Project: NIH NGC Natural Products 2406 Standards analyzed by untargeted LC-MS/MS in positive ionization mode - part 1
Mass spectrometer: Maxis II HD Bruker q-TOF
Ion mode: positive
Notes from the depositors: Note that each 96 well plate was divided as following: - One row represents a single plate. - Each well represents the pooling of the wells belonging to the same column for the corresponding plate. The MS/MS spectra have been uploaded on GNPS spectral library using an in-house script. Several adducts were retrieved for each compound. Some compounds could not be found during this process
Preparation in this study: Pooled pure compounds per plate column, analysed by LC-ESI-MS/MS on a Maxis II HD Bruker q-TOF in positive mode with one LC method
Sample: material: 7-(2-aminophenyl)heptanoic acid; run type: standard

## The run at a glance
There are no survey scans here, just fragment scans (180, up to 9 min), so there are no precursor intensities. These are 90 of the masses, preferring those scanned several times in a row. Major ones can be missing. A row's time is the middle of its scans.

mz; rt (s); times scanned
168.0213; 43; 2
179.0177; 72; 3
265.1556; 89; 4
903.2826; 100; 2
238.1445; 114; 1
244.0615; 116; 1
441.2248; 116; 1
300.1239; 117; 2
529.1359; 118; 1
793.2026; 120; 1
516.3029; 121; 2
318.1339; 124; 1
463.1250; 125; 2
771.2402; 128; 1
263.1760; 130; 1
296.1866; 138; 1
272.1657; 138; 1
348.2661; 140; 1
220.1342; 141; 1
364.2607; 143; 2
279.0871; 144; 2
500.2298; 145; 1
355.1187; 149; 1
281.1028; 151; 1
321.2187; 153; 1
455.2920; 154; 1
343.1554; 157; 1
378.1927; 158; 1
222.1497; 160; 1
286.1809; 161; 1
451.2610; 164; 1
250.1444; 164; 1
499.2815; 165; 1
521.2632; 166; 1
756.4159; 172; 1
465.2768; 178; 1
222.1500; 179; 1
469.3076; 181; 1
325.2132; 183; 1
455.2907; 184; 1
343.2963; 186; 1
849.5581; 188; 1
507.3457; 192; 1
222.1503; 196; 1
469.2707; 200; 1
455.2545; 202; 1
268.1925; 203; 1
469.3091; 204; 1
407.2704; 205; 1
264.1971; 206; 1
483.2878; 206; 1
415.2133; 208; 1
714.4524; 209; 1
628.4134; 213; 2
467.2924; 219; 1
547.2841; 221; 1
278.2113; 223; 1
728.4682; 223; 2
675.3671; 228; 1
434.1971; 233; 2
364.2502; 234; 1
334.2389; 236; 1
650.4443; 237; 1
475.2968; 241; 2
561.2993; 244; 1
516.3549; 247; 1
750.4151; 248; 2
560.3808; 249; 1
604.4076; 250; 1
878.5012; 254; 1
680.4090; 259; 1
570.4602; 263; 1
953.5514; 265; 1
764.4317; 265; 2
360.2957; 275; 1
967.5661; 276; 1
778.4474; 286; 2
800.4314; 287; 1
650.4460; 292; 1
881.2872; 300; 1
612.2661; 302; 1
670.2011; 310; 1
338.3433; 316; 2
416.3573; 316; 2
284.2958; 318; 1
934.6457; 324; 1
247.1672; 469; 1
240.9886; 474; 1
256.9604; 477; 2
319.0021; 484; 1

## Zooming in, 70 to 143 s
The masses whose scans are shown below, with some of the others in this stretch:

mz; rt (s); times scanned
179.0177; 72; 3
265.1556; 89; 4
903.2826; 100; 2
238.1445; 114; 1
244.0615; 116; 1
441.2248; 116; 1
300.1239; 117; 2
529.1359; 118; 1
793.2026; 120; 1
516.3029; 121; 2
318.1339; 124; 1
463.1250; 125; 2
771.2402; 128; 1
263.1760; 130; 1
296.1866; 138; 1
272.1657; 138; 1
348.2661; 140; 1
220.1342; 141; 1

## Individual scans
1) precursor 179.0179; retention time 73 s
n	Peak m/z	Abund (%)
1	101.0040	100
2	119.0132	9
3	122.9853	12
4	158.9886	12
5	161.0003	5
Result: Best ion formula, uncertain: C4H12NaO2S2+. This scan alone may not settle the call.
Fragment ions: 101.0040 C2H6NaOS+ (C2H6OS lost)

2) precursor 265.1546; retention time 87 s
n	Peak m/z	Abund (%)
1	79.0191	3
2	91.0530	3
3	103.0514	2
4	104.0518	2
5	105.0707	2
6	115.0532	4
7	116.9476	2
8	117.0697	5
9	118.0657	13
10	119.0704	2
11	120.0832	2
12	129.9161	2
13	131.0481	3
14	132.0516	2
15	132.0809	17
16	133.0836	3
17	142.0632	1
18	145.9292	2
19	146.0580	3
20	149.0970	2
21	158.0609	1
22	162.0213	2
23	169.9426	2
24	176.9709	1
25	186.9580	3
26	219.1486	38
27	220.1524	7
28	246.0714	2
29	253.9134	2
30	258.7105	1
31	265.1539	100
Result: Ion C14H21N2O3+, likely [M+H]+ of C14H20N2O3; structure open.
Fragment ions: 79.0191 C5H3O+; 91.0530 C7H7+; 103.0514 C3H7N2O2+; 105.0707 C8H9+; 115.0532 C9H7+; 117.0697 C9H9+; 118.0657 C8H8N+; 131.0481 C9H7O+; 132.0809 C9H10N+; 149.0970 C10H13O+; 219.1486 C13H19N2O+ (CH2O2 lost); 265.1539 C14H21N2O3+ precursor

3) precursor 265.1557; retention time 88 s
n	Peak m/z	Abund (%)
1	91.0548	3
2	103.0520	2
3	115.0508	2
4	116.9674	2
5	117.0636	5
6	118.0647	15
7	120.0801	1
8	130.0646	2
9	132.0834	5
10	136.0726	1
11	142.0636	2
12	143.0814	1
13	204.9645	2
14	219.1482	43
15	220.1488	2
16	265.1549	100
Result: Ion C14H21N2O3+, likely [M+H]+ of C14H20N2O3; structure open.
Fragment ions: 91.0548 C7H7+; 103.0520 C3H7N2O2+; 115.0508 C4H7N2O2+; 118.0647 C8H8N+; 130.0646 C9H8N+; 142.0636 C10H8N+; 219.1482 C13H19N2O+ (CH2O2 lost); 265.1549 C14H21N2O3+ precursor

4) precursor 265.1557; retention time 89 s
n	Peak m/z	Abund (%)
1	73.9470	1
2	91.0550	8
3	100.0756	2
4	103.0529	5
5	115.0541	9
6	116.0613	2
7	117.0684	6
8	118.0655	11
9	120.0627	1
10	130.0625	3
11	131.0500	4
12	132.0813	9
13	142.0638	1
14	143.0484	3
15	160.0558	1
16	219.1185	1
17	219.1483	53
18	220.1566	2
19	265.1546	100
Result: Ion C14H21N2O3+, likely [M+H]+ of C14H20N2O3; structure open.
Fragment ions: 91.0550 C7H7+; 103.0529 C8H7+; 115.0541 C9H7+; 117.0684 C9H9+; 118.0655 C8H8N+; 131.0500 C9H7O+; 132.0813 C9H10N+; 143.0484 C10H7O+; 219.1483 C13H19N2O+ (CH2O2 lost); 265.1546 C14H21N2O3+ precursor

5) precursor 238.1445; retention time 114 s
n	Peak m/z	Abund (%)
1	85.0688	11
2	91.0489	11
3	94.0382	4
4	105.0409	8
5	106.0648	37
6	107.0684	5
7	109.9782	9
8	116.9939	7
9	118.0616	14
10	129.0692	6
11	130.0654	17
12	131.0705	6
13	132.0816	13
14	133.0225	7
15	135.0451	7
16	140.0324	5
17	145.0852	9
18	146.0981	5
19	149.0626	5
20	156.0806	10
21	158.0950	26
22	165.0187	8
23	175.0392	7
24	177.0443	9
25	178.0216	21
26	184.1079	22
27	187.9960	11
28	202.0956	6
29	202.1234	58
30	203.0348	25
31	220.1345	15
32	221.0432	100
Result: Best ion formula, uncertain: C13H20NO3+.
Fragment ions: 106.0648 C7H8N+; 129.0692 C10H9+; 130.0654 C9H8N+; 132.0816 C9H10N+; 135.0451 C8H7O2+; 140.0324 C6H6NO3+ (C7H14 lost); 145.0852 C7H13O3+ (C6H7N lost); 146.0981 C10H12N+ (C3H8O3 lost); 156.0806 C11H10N+; 158.0950 C11H12N+; 202.1234 C13H16NO+ (2 H2O lost); 220.1345 C13H18NO2+ (H2O lost)

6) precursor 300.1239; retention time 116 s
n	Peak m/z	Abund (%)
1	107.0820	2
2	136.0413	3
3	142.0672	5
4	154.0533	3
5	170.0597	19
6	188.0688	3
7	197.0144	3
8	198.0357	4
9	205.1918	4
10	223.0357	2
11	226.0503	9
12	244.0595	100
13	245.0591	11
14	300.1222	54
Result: Best ion formula, uncertain: C17H18NO4+.
Fragment ions: 170.0597 C11H8NO+; 226.0503 C13H8NO3+ (C4H10O lost); 244.0595 C13H10NO4+ (C4H8 lost); 300.1222 C17H18NO4+ precursor

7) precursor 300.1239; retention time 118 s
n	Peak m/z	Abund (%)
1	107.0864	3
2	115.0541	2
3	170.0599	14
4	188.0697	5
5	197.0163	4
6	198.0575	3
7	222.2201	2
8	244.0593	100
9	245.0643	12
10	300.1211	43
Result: Best ion formula, uncertain: C17H18NO4+.
Fragment ions: 170.0599 C11H8NO+; 188.0697 C11H10NO2+; 244.0593 C13H10NO4+ (C4H8 lost); 300.1211 C17H18NO4+ precursor

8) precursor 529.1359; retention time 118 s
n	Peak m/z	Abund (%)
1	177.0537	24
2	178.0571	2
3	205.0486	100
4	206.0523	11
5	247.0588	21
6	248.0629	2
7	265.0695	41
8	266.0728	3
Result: Likely O=C(OC1C(c2c(O)cc(O)c(C(=O)c3ccc(O)cc3)c2O)OC(CO)C(O)C1O)c1ccc(O)cc1 or a close isomer (C26H24O12, [M+H]+). Likely class: Organooxygen compounds. This scan alone may not settle the call.
Ranked candidates for C26H24O12 [M+H]+: O=C(OC1C(c2c(O)cc(O)c(C(=O)c3ccc(O)cc3)c2O)OC(CO)C(O)C1O)c1ccc(O)cc1: 0.30; not listed: 0.70
Fragment ions: 177.0537 C10H9O3+; 205.0486 C11H9O4+; 247.0588 C13H11O5+; 265.0695 C13H13O6+

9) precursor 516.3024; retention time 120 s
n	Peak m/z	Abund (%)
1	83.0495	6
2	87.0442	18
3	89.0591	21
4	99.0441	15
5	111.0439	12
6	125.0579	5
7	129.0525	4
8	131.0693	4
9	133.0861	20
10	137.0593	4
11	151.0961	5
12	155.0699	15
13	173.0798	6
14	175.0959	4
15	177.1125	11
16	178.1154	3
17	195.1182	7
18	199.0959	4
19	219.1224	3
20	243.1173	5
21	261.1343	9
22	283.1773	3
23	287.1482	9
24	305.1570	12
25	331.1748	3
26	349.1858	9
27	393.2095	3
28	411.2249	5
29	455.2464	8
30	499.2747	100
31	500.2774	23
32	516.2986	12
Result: Ion C22H46NO12+, likely [M+NH4]+ of C22H42O12; structure open.
Ranked candidates for C22H42O12 [M+NH4]+: OCCOCCOCCOCCOC1COC2C(OCCOCCOCCOCCO)COC12: 0.46; O=C(CCCCC(=O)OCCOCCOCCOCCO)OCCOCCOCCOCCO: 0.07; not listed: 0.47
Fragment ions: 83.0495 C5H7O+; 87.0442 C4H7O2+; 89.0591 C4H9O2+; 99.0441 C5H7O2+; 111.0439 C6H7O2+; 125.0579 C7H9O2+; 131.0693 C6H11O3+; 133.0861 C6H13O3+; 137.0593 C8H9O2+; 151.0961 C6H15O4+; 155.0699 C8H11O3+; 173.0798 C8H13O4+; 177.1125 C8H17O4+; 195.1182 C15H15+; 243.1173 C19H15+; 261.1343 C12H21O6+; 411.2249 C18H35O10+; 455.2464 C20H39O11+ (C2H7NO lost); 499.2747 C22H43O12+ (NH3 lost); 516.2986 C22H46NO12+ precursor

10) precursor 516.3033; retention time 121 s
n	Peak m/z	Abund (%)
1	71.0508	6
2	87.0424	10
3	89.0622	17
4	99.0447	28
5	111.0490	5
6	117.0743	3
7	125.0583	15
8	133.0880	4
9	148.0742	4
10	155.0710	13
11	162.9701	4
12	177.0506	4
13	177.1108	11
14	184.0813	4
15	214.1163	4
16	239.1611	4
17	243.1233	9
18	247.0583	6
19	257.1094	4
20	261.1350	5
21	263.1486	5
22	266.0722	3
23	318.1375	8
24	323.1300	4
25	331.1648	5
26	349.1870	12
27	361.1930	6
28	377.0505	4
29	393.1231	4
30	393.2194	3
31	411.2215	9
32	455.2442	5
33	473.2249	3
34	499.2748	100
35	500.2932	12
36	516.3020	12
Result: Ion C22H46NO12+, likely [M+NH4]+ of C22H42O12; structure open. This scan alone may not settle the call.
Ranked candidates for C22H42O12 [M+NH4]+: OCCOCCOCCOCCOC1COC2C(OCCOCCOCCOCCO)COC12: 0.33; O=C(CCCCC(=O)OCCOCCOCCOCCO)OCCOCCOCCOCCO: 0.05; not listed: 0.62
Fragment ions: 71.0508 C4H7O+; 87.0424 C4H7O2+; 99.0447 C5H7O2+; 125.0583 C7H9O2+; 155.0710 C8H11O3+; 177.1108 C8H17O4+; 243.1233 C12H19O5+; 247.0583 C13H11O5+; 261.1350 C12H21O6+; 263.1486 C12H23O6+; 318.1375 C10H24NO10+; 411.2215 C18H35O10+; 455.2442 C20H39O11+ (C2H7NO lost); 499.2748 C22H43O12+ (NH3 lost); 516.3020 C22H46NO12+ precursor

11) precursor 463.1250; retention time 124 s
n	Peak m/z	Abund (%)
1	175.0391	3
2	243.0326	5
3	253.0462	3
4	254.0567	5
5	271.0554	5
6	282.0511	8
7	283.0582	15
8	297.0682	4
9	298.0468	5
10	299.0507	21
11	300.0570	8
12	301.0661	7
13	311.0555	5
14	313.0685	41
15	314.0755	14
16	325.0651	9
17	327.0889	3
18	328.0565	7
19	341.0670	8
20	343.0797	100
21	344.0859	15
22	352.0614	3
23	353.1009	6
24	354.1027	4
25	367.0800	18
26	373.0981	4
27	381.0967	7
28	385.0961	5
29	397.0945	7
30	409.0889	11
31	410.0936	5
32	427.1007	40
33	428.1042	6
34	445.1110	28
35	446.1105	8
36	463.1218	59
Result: Ion formula C22H23O11+; adduct and structure open. Likely class: Flavonoids.
Fragment ions: 243.0326 C6H11O10+; 283.0582 C16H11O5+; 311.0555 C17H11O6+; 313.0685 C17H13O6+; 341.0670 C18H13O7+; 343.0797 C18H15O7+; 353.1009 C20H17O6+; 367.0800 C20H15O7+; 381.0967 C21H17O7+; 385.0961 C20H17O8+ (C2H6O3 lost); 397.0945 C21H17O8+; 409.0889 C22H17O8+ (3 H2O lost); 427.1007 C22H19O9+ (2 H2O lost); 445.1110 C22H21O10+ (H2O lost); 463.1218 C22H23O11+ precursor

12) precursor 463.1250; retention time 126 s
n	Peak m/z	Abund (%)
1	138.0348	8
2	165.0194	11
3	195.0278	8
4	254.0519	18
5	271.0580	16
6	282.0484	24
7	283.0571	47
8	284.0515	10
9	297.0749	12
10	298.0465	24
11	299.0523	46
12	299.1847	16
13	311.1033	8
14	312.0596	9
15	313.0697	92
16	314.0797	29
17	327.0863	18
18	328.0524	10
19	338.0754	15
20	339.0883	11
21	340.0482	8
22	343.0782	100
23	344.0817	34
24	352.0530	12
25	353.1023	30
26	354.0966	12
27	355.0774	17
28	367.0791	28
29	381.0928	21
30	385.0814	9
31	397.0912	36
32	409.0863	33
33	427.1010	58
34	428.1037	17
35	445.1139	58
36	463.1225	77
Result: Ion formula C22H23O11+; adduct and structure open. Likely class: Flavonoids.
Fragment ions: 165.0194 C8H5O4+; 195.0278 C9H7O5+; 271.0580 C15H11O5+; 283.0571 C16H11O5+; 297.0749 C17H13O5+; 299.0523 C16H11O6+; 313.0697 C17H13O6+; 327.0863 C18H15O6+; 343.0782 C18H15O7+; 353.1023 C20H17O6+; 355.0774 C19H15O7+; 367.0791 C20H15O7+; 381.0928 C21H17O7+; 397.0912 C21H17O8+; 427.1010 C22H19O9+ (2 H2O lost); 445.1139 C22H21O10+ (H2O lost); 463.1225 C22H23O11+ precursor

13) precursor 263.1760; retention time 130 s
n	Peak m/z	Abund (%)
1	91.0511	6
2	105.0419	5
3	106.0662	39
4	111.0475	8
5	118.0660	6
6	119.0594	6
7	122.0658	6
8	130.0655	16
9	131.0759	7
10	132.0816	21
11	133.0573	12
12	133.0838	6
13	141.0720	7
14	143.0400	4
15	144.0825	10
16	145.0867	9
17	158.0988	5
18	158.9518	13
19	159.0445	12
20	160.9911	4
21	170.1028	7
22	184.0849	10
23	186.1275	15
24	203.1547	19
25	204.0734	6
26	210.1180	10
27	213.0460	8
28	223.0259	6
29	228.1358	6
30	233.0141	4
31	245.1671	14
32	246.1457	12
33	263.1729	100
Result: Ion C15H23N2O2+, likely [M+H]+ of C15H22N2O2; structure open.
Fragment ions: 91.0511 C2H7N2O2+; 106.0662 C7H8N+; 118.0660 C8H8N+; 119.0594 C7H7N2+; 130.0655 C9H8N+; 132.0816 C9H10N+; 144.0825 C10H10N+; 186.1275 C13H16N+ (C2H7NO2 lost); 203.1547 C13H19N2+ (C2H4O2 lost); 228.1358 C15H18NO+ (H2O + NH3 lost); 245.1671 C15H21N2O+ (H2O lost); 263.1729 C15H23N2O2+ precursor

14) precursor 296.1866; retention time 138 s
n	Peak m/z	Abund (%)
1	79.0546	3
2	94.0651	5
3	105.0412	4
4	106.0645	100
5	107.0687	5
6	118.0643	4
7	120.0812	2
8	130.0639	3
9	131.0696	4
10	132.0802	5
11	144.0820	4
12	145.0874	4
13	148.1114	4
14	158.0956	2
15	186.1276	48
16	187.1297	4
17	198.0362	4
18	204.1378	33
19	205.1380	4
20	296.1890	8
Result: Ion C16H26NO4+, likely [M+H]+ of C16H25NO4; structure open.
Fragment ions: 94.0651 C6H8N+; 106.0645 C7H8N+; 118.0643 C8H8N+; 131.0696 C6H11O3+; 132.0802 C9H10N+; 144.0820 C10H10N+; 145.0874 C7H13O3+; 186.1276 C13H16N+; 204.1378 C13H18NO+ (C3H8O3 lost); 296.1890 C16H26NO4+ precursor

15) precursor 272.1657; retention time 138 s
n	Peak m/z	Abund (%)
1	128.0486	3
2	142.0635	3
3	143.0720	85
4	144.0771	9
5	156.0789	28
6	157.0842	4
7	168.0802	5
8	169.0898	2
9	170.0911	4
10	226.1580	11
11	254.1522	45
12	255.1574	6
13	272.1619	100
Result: Best ion formula, uncertain: C17H22NO2+.
Fragment ions: 168.0802 C12H10N+; 226.1580 C16H20N+ (CH2O2 lost); 254.1522 C17H20NO+ (H2O lost); 272.1619 C17H22NO2+ precursor

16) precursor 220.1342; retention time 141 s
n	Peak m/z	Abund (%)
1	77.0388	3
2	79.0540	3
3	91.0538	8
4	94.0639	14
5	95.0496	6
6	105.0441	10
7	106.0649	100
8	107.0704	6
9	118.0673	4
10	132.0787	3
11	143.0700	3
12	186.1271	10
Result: Ion C13H18NO2+, likely [M+H]+ of C13H17NO2; structure open.
Fragment ions: 91.0538 C7H7+; 94.0639 C6H8N+; 95.0496 C6H7O+; 106.0649 C7H8N+

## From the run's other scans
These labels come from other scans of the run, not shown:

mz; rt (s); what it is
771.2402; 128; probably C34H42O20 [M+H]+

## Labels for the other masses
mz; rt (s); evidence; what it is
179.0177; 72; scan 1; tentatively C4H12NaO2S2+
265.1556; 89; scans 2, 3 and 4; probably C14H20N2O3 [M+H]+
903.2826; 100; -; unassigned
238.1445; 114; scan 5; tentatively C13H20NO3+
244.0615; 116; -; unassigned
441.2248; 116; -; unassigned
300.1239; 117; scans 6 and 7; tentatively C17H18NO4+
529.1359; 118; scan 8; likely O=C(OC1C(c2c(O)cc(O)c(C(=O)c3ccc(O)cc3)c2O)OC(CO)C(O)C1O)c1ccc(O)cc1 or an isomer, C26H24O12 [M+H]+
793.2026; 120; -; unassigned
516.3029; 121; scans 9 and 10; probably C22H42O12 [M+NH4]+
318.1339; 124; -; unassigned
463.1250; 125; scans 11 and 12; C22H23O11+
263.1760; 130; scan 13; probably C15H22N2O2 [M+H]+
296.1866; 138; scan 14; probably C16H25NO4 [M+H]+
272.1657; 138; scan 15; tentatively C17H22NO2+
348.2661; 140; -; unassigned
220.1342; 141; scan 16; probably C13H17NO2 [M+H]+